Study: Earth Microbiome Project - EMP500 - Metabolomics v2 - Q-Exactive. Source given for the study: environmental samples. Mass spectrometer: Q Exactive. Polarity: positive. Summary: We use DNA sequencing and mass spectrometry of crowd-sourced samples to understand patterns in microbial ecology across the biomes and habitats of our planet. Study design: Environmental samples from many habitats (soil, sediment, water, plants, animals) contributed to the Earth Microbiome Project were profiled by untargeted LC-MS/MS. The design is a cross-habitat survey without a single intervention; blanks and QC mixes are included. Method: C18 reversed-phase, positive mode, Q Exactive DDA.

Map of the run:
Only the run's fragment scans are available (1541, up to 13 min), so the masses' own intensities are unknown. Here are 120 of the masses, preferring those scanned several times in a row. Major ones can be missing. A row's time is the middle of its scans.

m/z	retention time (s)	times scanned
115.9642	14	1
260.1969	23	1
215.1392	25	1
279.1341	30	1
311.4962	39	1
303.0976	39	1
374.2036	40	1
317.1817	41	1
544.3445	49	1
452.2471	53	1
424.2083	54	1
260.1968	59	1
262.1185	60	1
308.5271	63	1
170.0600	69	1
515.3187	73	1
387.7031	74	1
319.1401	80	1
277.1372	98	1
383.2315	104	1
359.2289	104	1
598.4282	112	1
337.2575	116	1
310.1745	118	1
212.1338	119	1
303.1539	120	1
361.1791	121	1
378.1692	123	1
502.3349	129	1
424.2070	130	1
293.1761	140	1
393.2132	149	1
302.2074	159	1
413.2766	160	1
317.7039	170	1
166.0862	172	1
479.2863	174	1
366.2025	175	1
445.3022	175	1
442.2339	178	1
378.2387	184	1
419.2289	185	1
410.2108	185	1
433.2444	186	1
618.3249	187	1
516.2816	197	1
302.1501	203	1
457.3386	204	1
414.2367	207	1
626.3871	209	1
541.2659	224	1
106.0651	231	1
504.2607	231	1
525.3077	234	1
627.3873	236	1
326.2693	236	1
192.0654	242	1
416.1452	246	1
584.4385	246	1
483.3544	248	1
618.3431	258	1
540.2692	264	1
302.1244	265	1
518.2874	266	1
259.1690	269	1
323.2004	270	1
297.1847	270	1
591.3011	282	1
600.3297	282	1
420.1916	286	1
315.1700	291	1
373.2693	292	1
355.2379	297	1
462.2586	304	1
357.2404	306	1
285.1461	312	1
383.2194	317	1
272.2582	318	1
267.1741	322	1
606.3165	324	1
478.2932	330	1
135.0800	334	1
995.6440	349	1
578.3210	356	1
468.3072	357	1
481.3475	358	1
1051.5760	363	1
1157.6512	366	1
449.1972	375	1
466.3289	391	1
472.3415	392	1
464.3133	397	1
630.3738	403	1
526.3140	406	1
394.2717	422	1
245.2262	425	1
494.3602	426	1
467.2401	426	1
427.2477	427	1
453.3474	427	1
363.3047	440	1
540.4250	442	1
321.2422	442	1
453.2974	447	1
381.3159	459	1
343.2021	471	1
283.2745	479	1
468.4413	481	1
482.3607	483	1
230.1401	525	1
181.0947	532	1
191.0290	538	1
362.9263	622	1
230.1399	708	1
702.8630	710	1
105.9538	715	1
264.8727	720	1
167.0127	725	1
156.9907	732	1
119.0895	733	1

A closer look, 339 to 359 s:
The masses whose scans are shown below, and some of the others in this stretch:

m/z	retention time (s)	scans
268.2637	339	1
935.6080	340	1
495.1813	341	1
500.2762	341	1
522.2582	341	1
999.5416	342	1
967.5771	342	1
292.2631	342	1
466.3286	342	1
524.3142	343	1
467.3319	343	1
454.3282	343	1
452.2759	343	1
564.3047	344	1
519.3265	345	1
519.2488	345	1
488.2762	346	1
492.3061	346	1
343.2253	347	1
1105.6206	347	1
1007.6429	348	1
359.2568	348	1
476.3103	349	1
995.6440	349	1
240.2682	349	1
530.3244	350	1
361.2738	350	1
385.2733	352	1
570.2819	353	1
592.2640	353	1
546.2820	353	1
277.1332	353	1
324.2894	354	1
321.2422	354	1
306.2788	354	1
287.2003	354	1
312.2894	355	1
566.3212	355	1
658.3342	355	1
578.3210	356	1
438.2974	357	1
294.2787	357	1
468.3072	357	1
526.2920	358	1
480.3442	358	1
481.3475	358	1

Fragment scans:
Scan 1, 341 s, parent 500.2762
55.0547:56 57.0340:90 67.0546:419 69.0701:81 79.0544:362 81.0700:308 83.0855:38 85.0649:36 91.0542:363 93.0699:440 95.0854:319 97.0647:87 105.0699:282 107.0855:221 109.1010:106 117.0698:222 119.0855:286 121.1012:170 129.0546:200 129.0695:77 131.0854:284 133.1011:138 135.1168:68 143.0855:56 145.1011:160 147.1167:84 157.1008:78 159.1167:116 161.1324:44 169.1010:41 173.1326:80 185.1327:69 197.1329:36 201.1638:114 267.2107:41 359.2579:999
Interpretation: LPE 20:5, C25H42NO7P, [M+H]+; lysophosphatidylethanolamine by its class-specific fragments.
Peak assignments:
- m/z 55.0547 C4H7+
- m/z 57.0340 C3H5O+
- m/z 67.0546 C5H7+
- m/z 69.0701 C5H9+
- m/z 79.0544 C6H7+
- m/z 81.0700 C6H9+
- m/z 91.0542 C7H7+
- m/z 93.0699 C7H9+
- m/z 95.0854 C7H11+
- m/z 97.0647 C6H9O+
- m/z 105.0699 C8H9+
- m/z 107.0855 C8H11+
- m/z 109.1010 C8H13+
- m/z 117.0698 C9H9+
- m/z 119.0855 C9H11+
- m/z 121.1012 C9H13+
- m/z 129.0546 C6H9O3+
- m/z 129.0695 C10H9+
- m/z 131.0854 C10H11+
- m/z 133.1011 C10H13+
- m/z 135.1168 C10H15+
- m/z 143.0855 C11H11+
- m/z 145.1011 C11H13+
- m/z 147.1167 C11H15+
- m/z 157.1008 C12H13+
- m/z 159.1167 C12H15+
- m/z 161.1324 C12H17+
- m/z 169.1010 C13H13+
- m/z 173.1326 C13H17+
- m/z 185.1327 C14H17+
- m/z 201.1638 C15H21+
- m/z 267.2107 C20H27+
- m/z 359.2579 C23H35O3+

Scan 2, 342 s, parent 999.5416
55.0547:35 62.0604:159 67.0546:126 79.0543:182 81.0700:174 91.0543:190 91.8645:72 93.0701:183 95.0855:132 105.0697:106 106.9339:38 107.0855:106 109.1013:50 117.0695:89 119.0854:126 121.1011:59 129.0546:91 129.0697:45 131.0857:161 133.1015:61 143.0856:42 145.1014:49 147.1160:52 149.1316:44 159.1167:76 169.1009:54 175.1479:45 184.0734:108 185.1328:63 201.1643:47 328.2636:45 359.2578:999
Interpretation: Elutes with scan 1, and the two masses fit one molecule, C25H42NO7P, as [M+H]+ there and [2M+H]+ here. Without that clue: Small ions: 169.1009 C13H13+, 159.1167 C12H15+, 133.1015 C10H13+, 131.0857 C10H11+, 129.0546 C6H9O3+, 121.1011 C9H13+, 119.0854 C9H11+, 117.0695 C9H9+, 109.1013 C8H13+, 107.0855 C8H11+, 105.0697 C8H9+, 95.0855 C7H11+, 93.0701 C7H9+, 91.0543 C7H7+, 81.0700 C6H9+, 79.0543 C6H7+, 67.0546 C5H7+, 62.0604 C2H8NO+. Possible markers: 91.0543 (benzyl or tropylium).

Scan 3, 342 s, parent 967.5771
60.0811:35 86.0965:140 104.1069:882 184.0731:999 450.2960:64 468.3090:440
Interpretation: Small ions: 104.1069 C5H14NO+, 86.0965 C5H12N+. Possible markers: 104.1069 (choline).

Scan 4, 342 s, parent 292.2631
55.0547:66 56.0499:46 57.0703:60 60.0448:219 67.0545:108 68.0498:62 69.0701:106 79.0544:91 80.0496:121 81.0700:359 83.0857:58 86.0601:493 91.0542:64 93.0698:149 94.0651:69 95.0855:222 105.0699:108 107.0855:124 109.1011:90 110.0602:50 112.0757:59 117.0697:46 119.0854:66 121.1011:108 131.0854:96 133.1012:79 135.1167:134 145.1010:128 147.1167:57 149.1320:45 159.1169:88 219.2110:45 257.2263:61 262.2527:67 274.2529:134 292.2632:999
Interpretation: Ion formula C19H34NO+; adduct and structure open. Confidence 0.92.
Peak assignments:
- m/z 55.0547 C4H7+
- m/z 56.0499 C3H6N+
- m/z 57.0703 C4H9+
- m/z 60.0448 C2H6NO+
- m/z 67.0545 C5H7+
- m/z 68.0498 C4H6N+
- m/z 69.0701 C5H9+
- m/z 79.0544 C6H7+
- m/z 80.0496 C5H6N+
- m/z 81.0700 C6H9+
- m/z 83.0857 C6H11+
- m/z 86.0601 C4H8NO+
- m/z 91.0542 C7H7+
- m/z 93.0698 C7H9+
- m/z 94.0651 C6H8N+
- m/z 95.0855 C7H11+
- m/z 105.0699 C8H9+
- m/z 107.0855 C8H11+
- m/z 109.1011 C8H13+
- m/z 110.0602 C6H8NO+
- m/z 112.0757 C6H10NO+
- m/z 117.0697 C9H9+
- m/z 119.0854 C9H11+
- m/z 121.1011 C9H13+
- m/z 131.0854 C10H11+
- m/z 133.1012 C10H13+
- m/z 135.1167 C10H15+
- m/z 145.1010 C11H13+
- m/z 147.1167 C11H15+
- m/z 149.1320 C11H17+
- m/z 159.1169 C12H15+
- m/z 219.2110 C16H27+ loss of C3H7NO
- m/z 257.2263 C19H29+ loss of H2O + NH3
- m/z 262.2527 C18H32N+ loss of CH2O
- m/z 274.2529 C19H32N+ loss of H2O
- m/z 292.2632 C19H34NO+ (precursor)

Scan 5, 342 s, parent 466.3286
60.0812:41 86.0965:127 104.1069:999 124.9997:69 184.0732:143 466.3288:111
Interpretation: A weak lead: LPC O-15:1, C23H48NO6P, [M+H]+. Confidence 0.67.
Peak assignments:
- m/z 60.0812 C3H10N+
- m/z 86.0965 C5H12N+
- m/z 104.1069 C5H14NO+
- m/z 124.9997 C2H6O4P+
- m/z 184.0732 C5H15NO4P+
- m/z 466.3288 C23H49NO6P+ (precursor)

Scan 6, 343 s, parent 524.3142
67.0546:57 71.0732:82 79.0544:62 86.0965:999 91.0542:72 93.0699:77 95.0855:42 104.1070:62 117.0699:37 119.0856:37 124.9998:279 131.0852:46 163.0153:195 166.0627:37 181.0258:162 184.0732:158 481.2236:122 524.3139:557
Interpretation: Tentative composition C28H47NO6P+. Confidence 0.61.
Structure candidates for C28H47NO6P [M]+, most likely first:
- CCC=CCC=CCC=CCC=CCC=CCCCC(=O)OC=CCOP(=O)(O)OCC[N+](C)(C)C: 24%
- not listed: 76%
Peak assignments:
- m/z 67.0546 C5H7+
- m/z 79.0544 C6H7+
- m/z 86.0965 C5H12N+
- m/z 91.0542 C7H7+
- m/z 93.0699 C7H9+
- m/z 95.0855 C7H11+
- m/z 104.1070 C5H14NO+
- m/z 124.9998 C2H6O4P+
- m/z 131.0852 C10H11+
- m/z 163.0153 C5H8O4P+
- m/z 181.0258 C5H10O5P+
- m/z 184.0732 C5H15NO4P+
- m/z 524.3139 C28H47NO6P+ (precursor)

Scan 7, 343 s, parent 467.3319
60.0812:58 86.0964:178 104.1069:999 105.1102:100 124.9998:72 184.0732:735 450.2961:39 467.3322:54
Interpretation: A weak lead: LPC O-15:1, C23H48NO6P, [M+H]+. The selected precursor is its M+1 isotope peak. Confidence 0.63.

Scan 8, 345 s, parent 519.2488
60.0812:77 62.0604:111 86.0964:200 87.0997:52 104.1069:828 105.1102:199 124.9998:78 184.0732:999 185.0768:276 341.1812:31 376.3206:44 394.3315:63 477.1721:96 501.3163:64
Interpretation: Ranked ion formulas (unconfirmed): C30H35N2O6+, score 0.40. Small ions: 104.1069 C5H14NO+, 86.0964 C5H12N+, 62.0604 C2H8NO+, 60.0812 C3H10N+. Possible markers: 104.1069 (choline).

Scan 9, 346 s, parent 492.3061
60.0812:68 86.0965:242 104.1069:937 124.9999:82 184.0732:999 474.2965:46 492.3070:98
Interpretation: [M+H]+ of LPC 16:2, C24H46NO7P (rule-based lipid annotation).
Peak assignments:
- m/z 60.0812 C3H10N+
- m/z 86.0965 C5H12N+
- m/z 104.1069 C5H14NO+
- m/z 124.9999 C2H6O4P+
- m/z 184.0732 C5H15NO4P+
- m/z 474.2965 C24H45NO6P+ loss of H2O
- m/z 492.3070 C24H47NO7P+ (precursor)

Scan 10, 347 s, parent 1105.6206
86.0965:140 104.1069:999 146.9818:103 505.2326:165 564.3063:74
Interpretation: Tentative composition C56H96N2NaO14P2+. Confidence 0.89. Class: Glycerophospholipids.
Peak assignments:
- m/z 86.0965 C5H12N+
- m/z 104.1069 C5H14NO+
- m/z 146.9818 C2H5NaO4P+

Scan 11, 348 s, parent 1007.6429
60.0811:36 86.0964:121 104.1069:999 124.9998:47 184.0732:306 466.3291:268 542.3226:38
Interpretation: Small ions: 104.1069 C5H14NO+, 86.0964 C5H12N+. Possible markers: 104.1069 (choline).

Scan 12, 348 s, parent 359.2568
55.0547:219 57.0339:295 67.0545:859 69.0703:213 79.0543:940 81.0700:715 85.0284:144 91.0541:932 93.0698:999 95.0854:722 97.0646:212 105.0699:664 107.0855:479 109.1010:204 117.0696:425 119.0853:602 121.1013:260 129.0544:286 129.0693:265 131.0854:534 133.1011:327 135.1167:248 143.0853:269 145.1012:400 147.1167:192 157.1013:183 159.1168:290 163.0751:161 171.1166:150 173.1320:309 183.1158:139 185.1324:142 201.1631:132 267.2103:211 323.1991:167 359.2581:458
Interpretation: Ion formula C23H35O3+; adduct and structure open. Confidence 1.00.
Peak assignments:
- m/z 55.0547 C4H7+
- m/z 57.0339 C3H5O+
- m/z 67.0545 C5H7+
- m/z 69.0703 C5H9+
- m/z 79.0543 C6H7+
- m/z 81.0700 C6H9+
- m/z 85.0284 C4H5O2+
- m/z 91.0541 C7H7+
- m/z 93.0698 C7H9+
- m/z 95.0854 C7H11+
- m/z 97.0646 C6H9O+
- m/z 105.0699 C8H9+
- m/z 107.0855 C8H11+
- m/z 109.1010 C8H13+
- m/z 117.0696 C9H9+
- m/z 119.0853 C9H11+
- m/z 121.1013 C9H13+
- m/z 129.0544 C6H9O3+
- m/z 129.0693 C10H9+
- m/z 131.0854 C10H11+
- m/z 133.1011 C10H13+
- m/z 135.1167 C10H15+
- m/z 143.0853 C11H11+
- m/z 145.1012 C11H13+
- m/z 147.1167 C11H15+
- m/z 157.1013 C12H13+
- m/z 159.1168 C12H15+
- m/z 163.0751 C10H11O2+
- m/z 171.1166 C13H15+
- m/z 173.1320 C13H17+
- m/z 183.1158 C14H15+
- m/z 185.1324 C14H17+
- m/z 201.1631 C15H21+
- m/z 267.2103 C20H27+ loss of C3H8O3
- m/z 359.2581 C23H35O3+ (precursor)

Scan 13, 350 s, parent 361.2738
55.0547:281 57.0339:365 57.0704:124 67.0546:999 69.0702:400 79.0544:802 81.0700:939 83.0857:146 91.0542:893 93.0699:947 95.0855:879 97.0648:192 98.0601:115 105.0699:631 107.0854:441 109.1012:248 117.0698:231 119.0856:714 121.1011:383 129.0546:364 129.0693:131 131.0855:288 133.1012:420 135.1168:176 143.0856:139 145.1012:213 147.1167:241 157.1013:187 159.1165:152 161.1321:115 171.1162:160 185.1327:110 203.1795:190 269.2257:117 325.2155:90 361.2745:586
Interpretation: Ion formula C23H37O3+; adduct and structure open. Confidence 1.00.
Peak assignments:
- m/z 55.0547 C4H7+
- m/z 57.0339 C3H5O+
- m/z 57.0704 C4H9+
- m/z 67.0546 C5H7+
- m/z 69.0702 C5H9+
- m/z 79.0544 C6H7+
- m/z 81.0700 C6H9+
- m/z 83.0857 C6H11+
- m/z 91.0542 C7H7+
- m/z 93.0699 C7H9+
- m/z 95.0855 C7H11+
- m/z 97.0648 C6H9O+
- m/z 105.0699 C8H9+
- m/z 107.0854 C8H11+
- m/z 109.1012 C8H13+
- m/z 117.0698 C9H9+
- m/z 119.0856 C9H11+
- m/z 121.1011 C9H13+
- m/z 129.0546 C6H9O3+
- m/z 129.0693 C10H9+
- m/z 131.0855 C10H11+
- m/z 133.1012 C10H13+
- m/z 135.1168 C10H15+
- m/z 143.0856 C11H11+
- m/z 145.1012 C11H13+
- m/z 147.1167 C11H15+
- m/z 157.1013 C12H13+
- m/z 159.1165 C12H15+
- m/z 161.1321 C12H17+
- m/z 171.1162 C13H15+
- m/z 185.1327 C14H17+
- m/z 203.1795 C15H23+
- m/z 269.2257 C20H29+ loss of C3H8O3
- m/z 361.2745 C23H37O3+ (precursor)

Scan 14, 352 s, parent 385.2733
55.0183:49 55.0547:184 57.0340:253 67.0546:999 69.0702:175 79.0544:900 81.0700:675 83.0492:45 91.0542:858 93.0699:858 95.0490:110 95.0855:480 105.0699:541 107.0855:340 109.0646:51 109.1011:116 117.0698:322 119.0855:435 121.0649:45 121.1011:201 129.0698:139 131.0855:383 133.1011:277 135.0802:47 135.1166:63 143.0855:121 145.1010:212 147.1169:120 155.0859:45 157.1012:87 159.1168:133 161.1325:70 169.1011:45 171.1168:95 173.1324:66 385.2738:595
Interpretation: Ion formula C25H37O3+; adduct and structure open. Confidence 0.99.
Peak assignments:
- m/z 55.0183 C3H3O+
- m/z 55.0547 C4H7+
- m/z 57.0340 C3H5O+
- m/z 67.0546 C5H7+
- m/z 69.0702 C5H9+
- m/z 79.0544 C6H7+
- m/z 81.0700 C6H9+
- m/z 83.0492 C5H7O+
- m/z 91.0542 C7H7+
- m/z 93.0699 C7H9+
- m/z 95.0490 C6H7O+
- m/z 95.0855 C7H11+
- m/z 105.0699 C8H9+
- m/z 107.0855 C8H11+
- m/z 109.0646 C7H9O+
- m/z 109.1011 C8H13+
- m/z 117.0698 C9H9+
- m/z 119.0855 C9H11+
- m/z 121.0649 C8H9O+
- m/z 121.1011 C9H13+
- m/z 129.0698 C10H9+
- m/z 131.0855 C10H11+
- m/z 133.1011 C10H13+
- m/z 135.0802 C9H11O+
- m/z 135.1166 C10H15+
- m/z 143.0855 C11H11+
- m/z 145.1010 C11H13+
- m/z 147.1169 C11H15+
- m/z 155.0859 C12H11+
- m/z 157.1012 C12H13+
- m/z 159.1168 C12H15+
- m/z 161.1325 C12H17+
- m/z 169.1011 C13H13+
- m/z 171.1168 C13H15+
- m/z 173.1324 C13H17+
- m/z 385.2738 C25H37O3+ (precursor)

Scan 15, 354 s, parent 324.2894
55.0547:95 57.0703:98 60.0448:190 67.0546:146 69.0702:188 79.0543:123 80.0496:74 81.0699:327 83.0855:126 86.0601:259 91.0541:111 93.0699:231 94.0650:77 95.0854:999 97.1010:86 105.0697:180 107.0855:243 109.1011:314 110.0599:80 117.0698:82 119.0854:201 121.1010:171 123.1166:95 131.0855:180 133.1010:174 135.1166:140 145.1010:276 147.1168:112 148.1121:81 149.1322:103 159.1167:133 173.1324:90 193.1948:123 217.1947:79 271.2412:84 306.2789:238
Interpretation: A weak lead: SPB 20:3;O2, C20H37NO2, [M+H]+. Confidence 0.53.
Peak assignments:
- m/z 55.0547 C4H7+
- m/z 57.0703 C4H9+
- m/z 60.0448 C2H6NO+
- m/z 67.0546 C5H7+
- m/z 69.0702 C5H9+
- m/z 79.0543 C6H7+
- m/z 80.0496 C5H6N+
- m/z 81.0699 C6H9+
- m/z 83.0855 C6H11+
- m/z 86.0601 C4H8NO+
- m/z 91.0541 C7H7+
- m/z 93.0699 C7H9+
- m/z 94.0650 C6H8N+
- m/z 95.0854 C7H11+
- m/z 97.1010 C7H13+
- m/z 105.0697 C8H9+
- m/z 107.0855 C8H11+
- m/z 109.1011 C8H13+
- m/z 110.0599 C6H8NO+
- m/z 117.0698 C9H9+
- m/z 119.0854 C9H11+
- m/z 121.1010 C9H13+
- m/z 123.1166 C9H15+
- m/z 131.0855 C10H11+
- m/z 133.1010 C10H13+
- m/z 135.1166 C10H15+
- m/z 145.1010 C11H13+
- m/z 147.1168 C11H15+
- m/z 148.1121 C10H14N+
- m/z 149.1322 C11H17+
- m/z 159.1167 C12H15+
- m/z 173.1324 C13H17+
- m/z 193.1948 C14H25+
- m/z 271.2412 C20H31+ loss of 2 H2O + NH3
- m/z 306.2789 C20H36NO+ loss of H2O

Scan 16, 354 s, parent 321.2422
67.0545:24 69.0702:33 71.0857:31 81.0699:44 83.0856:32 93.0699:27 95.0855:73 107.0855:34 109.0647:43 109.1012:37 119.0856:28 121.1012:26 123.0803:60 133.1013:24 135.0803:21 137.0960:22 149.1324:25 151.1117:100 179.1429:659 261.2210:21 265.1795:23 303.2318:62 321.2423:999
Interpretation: Level 3: related to FA 18:3;O, with +C2H2 (+26.0157 Da). Formula C20H32O3, [M+H]+. The link is tentative.
Peak assignments:
- m/z 67.0545 C5H7+
- m/z 69.0702 C5H9+
- m/z 71.0857 C5H11+
- m/z 81.0699 C6H9+
- m/z 83.0856 C6H11+
- m/z 93.0699 C7H9+
- m/z 95.0855 C7H11+
- m/z 107.0855 C8H11+
- m/z 109.0647 C7H9O+
- m/z 109.1012 C8H13+
- m/z 119.0856 C9H11+
- m/z 121.1012 C9H13+
- m/z 123.0803 C8H11O+
- m/z 133.1013 C10H13+
- m/z 135.0803 C9H11O+
- m/z 137.0960 C9H13O+
- m/z 149.1324 C11H17+
- m/z 151.1117 C10H15O+
- m/z 179.1429 C12H19O+
- m/z 303.2318 C20H31O2+ loss of H2O
- m/z 321.2423 C20H33O3+ (precursor)

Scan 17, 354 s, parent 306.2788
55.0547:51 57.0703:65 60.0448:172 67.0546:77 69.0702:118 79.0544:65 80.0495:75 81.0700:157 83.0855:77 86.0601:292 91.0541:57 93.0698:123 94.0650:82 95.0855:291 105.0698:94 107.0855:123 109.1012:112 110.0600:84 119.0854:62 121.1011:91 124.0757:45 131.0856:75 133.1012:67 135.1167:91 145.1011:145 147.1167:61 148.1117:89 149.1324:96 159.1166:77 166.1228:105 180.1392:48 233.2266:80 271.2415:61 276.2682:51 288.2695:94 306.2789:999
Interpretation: Comes out with scan 15, and the two masses fit one molecule, C20H37NO2, as [M+H]+ there and [M+H-H2O]+ here. So this ion is probably C20H36NO+.
Peak assignments:
- m/z 55.0547 C4H7+
- m/z 57.0703 C4H9+
- m/z 60.0448 C2H6NO+
- m/z 67.0546 C5H7+
- m/z 69.0702 C5H9+
- m/z 79.0544 C6H7+
- m/z 80.0495 C5H6N+
- m/z 81.0700 C6H9+
- m/z 83.0855 C6H11+
- m/z 86.0601 C4H8NO+
- m/z 91.0541 C7H7+
- m/z 93.0698 C7H9+
- m/z 94.0650 C6H8N+
- m/z 95.0855 C7H11+
- m/z 105.0698 C8H9+
- m/z 107.0855 C8H11+
- m/z 109.1012 C8H13+
- m/z 110.0600 C6H8NO+
- m/z 119.0854 C9H11+
- m/z 121.1011 C9H13+
- m/z 124.0757 C7H10NO+
- m/z 131.0856 C10H11+
- m/z 133.1012 C10H13+
- m/z 135.1167 C10H15+
- m/z 145.1011 C11H13+
- m/z 147.1167 C11H15+
- m/z 148.1117 C10H14N+
- m/z 149.1324 C11H17+
- m/z 159.1166 C12H15+
- m/z 166.1228 C10H16NO+
- m/z 233.2266 C17H29+ loss of C3H7NO
- m/z 271.2415 C20H31+ loss of H2O + NH3
- m/z 276.2682 C19H34N+ loss of CH2O
- m/z 288.2695 C20H34N+ loss of H2O
- m/z 306.2789 C20H36NO+ (precursor)

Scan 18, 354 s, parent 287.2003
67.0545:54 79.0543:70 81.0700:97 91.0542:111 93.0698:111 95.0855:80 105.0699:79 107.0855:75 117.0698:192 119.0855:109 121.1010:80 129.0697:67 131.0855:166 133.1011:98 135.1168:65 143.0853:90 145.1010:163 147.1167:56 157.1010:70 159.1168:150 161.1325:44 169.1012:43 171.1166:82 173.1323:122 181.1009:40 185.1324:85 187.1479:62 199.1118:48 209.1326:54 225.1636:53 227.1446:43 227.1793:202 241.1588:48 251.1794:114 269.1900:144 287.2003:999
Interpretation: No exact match. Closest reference: FA 20:5;O ([M+H-H2O]+ 301.2162), shifted by -14.0157 (-CH2). Ion formula C19H27O2+. The formula is firmer than the structure.
Peak assignments:
- m/z 67.0545 C5H7+
- m/z 79.0543 C6H7+
- m/z 81.0700 C6H9+
- m/z 91.0542 C7H7+
- m/z 93.0698 C7H9+
- m/z 95.0855 C7H11+
- m/z 105.0699 C8H9+
- m/z 107.0855 C8H11+
- m/z 117.0698 C9H9+
- m/z 119.0855 C9H11+
- m/z 121.1010 C9H13+
- m/z 129.0697 C10H9+
- m/z 131.0855 C10H11+
- m/z 133.1011 C10H13+
- m/z 135.1168 C10H15+
- m/z 143.0853 C11H11+
- m/z 145.1010 C11H13+
- m/z 147.1167 C11H15+
- m/z 157.1010 C12H13+
- m/z 159.1168 C12H15+
- m/z 161.1325 C12H17+
- m/z 169.1012 C13H13+
- m/z 171.1166 C13H15+
- m/z 173.1323 C13H17+
- m/z 185.1324 C14H17+
- m/z 187.1479 C14H19+
- m/z 199.1118 C14H15O+ loss of C5H12O
- m/z 227.1793 C17H23+ loss of C2H4O2
- m/z 241.1588 C17H21O+ loss of C2H6O
- m/z 251.1794 C19H23+ loss of 2 H2O
- m/z 269.1900 C19H25O+ loss of H2O
- m/z 287.2003 C19H27O2+ (precursor)

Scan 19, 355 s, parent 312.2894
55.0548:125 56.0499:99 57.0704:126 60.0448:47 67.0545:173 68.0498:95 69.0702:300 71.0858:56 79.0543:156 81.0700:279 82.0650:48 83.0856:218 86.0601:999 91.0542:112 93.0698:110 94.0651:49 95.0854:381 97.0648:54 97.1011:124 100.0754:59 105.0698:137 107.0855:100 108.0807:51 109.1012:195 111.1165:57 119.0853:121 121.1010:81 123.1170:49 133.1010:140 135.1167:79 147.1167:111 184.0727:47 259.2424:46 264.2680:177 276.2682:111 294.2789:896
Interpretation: A weak lead: SPB 19:2;O2, C19H37NO2, [M+H]+. Confidence 0.88.
Peak assignments:
- m/z 55.0548 C4H7+
- m/z 56.0499 C3H6N+
- m/z 57.0704 C4H9+
- m/z 60.0448 C2H6NO+
- m/z 67.0545 C5H7+
- m/z 68.0498 C4H6N+
- m/z 69.0702 C5H9+
- m/z 71.0858 C5H11+
- m/z 79.0543 C6H7+
- m/z 81.0700 C6H9+
- m/z 82.0650 C5H8N+
- m/z 83.0856 C6H11+
- m/z 86.0601 C4H8NO+
- m/z 91.0542 C7H7+
- m/z 93.0698 C7H9+
- m/z 94.0651 C6H8N+
- m/z 95.0854 C7H11+
- m/z 97.0648 C6H9O+
- m/z 97.1011 C7H13+
- m/z 100.0754 C5H10NO+
- m/z 105.0698 C8H9+
- m/z 107.0855 C8H11+
- m/z 108.0807 C7H10N+
- m/z 109.1012 C8H13+
- m/z 111.1165 C8H15+
- m/z 119.0853 C9H11+
- m/z 121.1010 C9H13+
- m/z 123.1170 C9H15+
- m/z 133.1010 C10H13+
- m/z 135.1167 C10H15+
- m/z 147.1167 C11H15+
- m/z 259.2424 C19H31+ loss of 2 H2O + NH3
- m/z 264.2680 C18H34N+ loss of CH4O2
- m/z 276.2682 C19H34N+ loss of 2 H2O
- m/z 294.2789 C19H36NO+ loss of H2O

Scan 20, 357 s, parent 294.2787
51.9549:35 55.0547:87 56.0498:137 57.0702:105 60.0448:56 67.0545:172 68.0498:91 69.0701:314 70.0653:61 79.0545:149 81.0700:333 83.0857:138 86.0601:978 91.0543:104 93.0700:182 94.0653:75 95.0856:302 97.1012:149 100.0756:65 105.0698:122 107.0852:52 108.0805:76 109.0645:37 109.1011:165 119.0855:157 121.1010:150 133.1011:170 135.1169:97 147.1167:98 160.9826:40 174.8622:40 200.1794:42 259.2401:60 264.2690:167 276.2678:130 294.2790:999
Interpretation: Appears at about the same time as scan 19, and together they fit one molecule, C19H37NO2, as [M+H]+ there and [M+H-H2O]+ here. That would make the ion C19H36NO+.
Peak assignments:
- m/z 55.0547 C4H7+
- m/z 56.0498 C3H6N+
- m/z 57.0702 C4H9+
- m/z 60.0448 C2H6NO+
- m/z 67.0545 C5H7+
- m/z 68.0498 C4H6N+
- m/z 69.0701 C5H9+
- m/z 70.0653 C4H8N+
- m/z 79.0545 C6H7+
- m/z 81.0700 C6H9+
- m/z 83.0857 C6H11+
- m/z 86.0601 C4H8NO+
- m/z 91.0543 C7H7+
- m/z 93.0700 C7H9+
- m/z 94.0653 C6H8N+
- m/z 95.0856 C7H11+
- m/z 97.1012 C7H13+
- m/z 100.0756 C5H10NO+
- m/z 105.0698 C8H9+
- m/z 107.0852 C8H11+
- m/z 108.0805 C7H10N+
- m/z 109.1011 C8H13+
- m/z 119.0855 C9H11+
- m/z 121.1010 C9H13+
- m/z 133.1011 C10H13+
- m/z 135.1169 C10H15+
- m/z 147.1167 C11H15+
- m/z 264.2690 C18H34N+ loss of CH2O
- m/z 276.2678 C19H34N+ loss of H2O
- m/z 294.2790 C19H36NO+ (precursor)

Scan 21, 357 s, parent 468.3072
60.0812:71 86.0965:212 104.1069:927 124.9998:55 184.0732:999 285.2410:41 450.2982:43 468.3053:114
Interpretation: lysophosphatidylcholine; LPC 14:0; C22H46NO7P; [M+H]+. Branching and the place of the chain on the backbone are not determined.
Peak assignments:
- m/z 60.0812 C3H10N+
- m/z 86.0965 C5H12N+
- m/z 104.1069 C5H14NO+
- m/z 124.9998 C2H6O4P+
- m/z 184.0732 C5H15NO4P+
- m/z 450.2982 C22H45NO6P+ loss of H2O
- m/z 468.3053 C22H47NO7P+ (precursor)

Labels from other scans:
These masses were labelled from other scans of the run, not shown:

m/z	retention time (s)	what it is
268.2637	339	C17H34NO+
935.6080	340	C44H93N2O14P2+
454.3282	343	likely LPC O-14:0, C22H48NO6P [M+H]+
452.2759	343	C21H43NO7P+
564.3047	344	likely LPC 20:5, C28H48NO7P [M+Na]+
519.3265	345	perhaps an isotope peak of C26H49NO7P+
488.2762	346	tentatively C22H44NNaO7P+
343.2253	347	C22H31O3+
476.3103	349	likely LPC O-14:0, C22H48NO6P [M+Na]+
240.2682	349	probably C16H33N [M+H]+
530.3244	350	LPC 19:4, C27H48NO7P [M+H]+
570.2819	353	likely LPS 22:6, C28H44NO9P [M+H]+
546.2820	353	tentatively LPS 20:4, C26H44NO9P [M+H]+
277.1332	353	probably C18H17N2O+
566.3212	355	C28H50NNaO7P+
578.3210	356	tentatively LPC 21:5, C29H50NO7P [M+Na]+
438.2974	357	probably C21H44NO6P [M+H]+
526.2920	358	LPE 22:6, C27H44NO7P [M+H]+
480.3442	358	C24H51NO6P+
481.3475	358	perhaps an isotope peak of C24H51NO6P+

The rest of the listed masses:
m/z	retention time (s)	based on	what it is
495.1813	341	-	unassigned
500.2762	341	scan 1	LPE 20:5, C25H42NO7P [M+H]+
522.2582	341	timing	probably [M+Na]+ of the molecule that gives 500.2762 (LPE 20:5)
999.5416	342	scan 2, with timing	probably [2M+H]+ of the molecule that gives 500.2762 (LPE 20:5)
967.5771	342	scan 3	unassigned
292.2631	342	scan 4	C19H34NO+
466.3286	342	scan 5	tentatively LPC O-15:1, C23H48NO6P [M+H]+
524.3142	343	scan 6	tentatively C28H47NO6P+
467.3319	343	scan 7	perhaps an isotope peak of C23H49NO6P+
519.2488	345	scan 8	unassigned
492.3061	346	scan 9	LPC 16:2, C24H46NO7P [M+H]+
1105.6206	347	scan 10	tentatively C56H96N2NaO14P2+
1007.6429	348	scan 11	unassigned
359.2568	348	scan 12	C23H35O3+
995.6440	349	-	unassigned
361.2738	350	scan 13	C23H37O3+
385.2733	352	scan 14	C25H37O3+
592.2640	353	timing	probably [M+Na]+ of the molecule that gives 570.2819 (likely LPS 22:6)
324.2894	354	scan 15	tentatively SPB 20:3;O2, C20H37NO2 [M+H]+
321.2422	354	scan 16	probably C20H32O3 [M+H]+
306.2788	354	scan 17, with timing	probably [M+H-H2O]+ of the molecule that gives 324.2894 (tentatively SPB 20:3;O2)
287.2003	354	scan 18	C19H27O2+
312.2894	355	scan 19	tentatively SPB 19:2;O2, C19H37NO2 [M+H]+
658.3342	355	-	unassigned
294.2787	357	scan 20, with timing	probably [M+H-H2O]+ of the molecule that gives 312.2894 (tentatively SPB 19:2;O2)
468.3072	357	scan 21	LPC 14:0, C22H46NO7P [M+H]+

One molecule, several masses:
- At 341 s, 3 masses probably come from one molecule, LPE 20:5 (C25H42NO7P): 500.2762 [M+H]+, 522.2582 [M+Na]+ and 999.5416 [2M+H]+.
- At 353 s, 2 masses probably come from one molecule, likely LPS 22:6 (C28H44NO9P): 570.2819 [M+H]+ and 592.2640 [M+Na]+.
- At 354 s, 2 masses probably come from one molecule, tentatively SPB 20:3;O2 (C20H37NO2): 324.2894 [M+H]+ and 306.2788 [M+H-H2O]+.
- At 355 s, 2 masses probably come from one molecule, tentatively SPB 19:2;O2 (C19H37NO2): 312.2894 [M+H]+ and 294.2787 [M+H-H2O]+.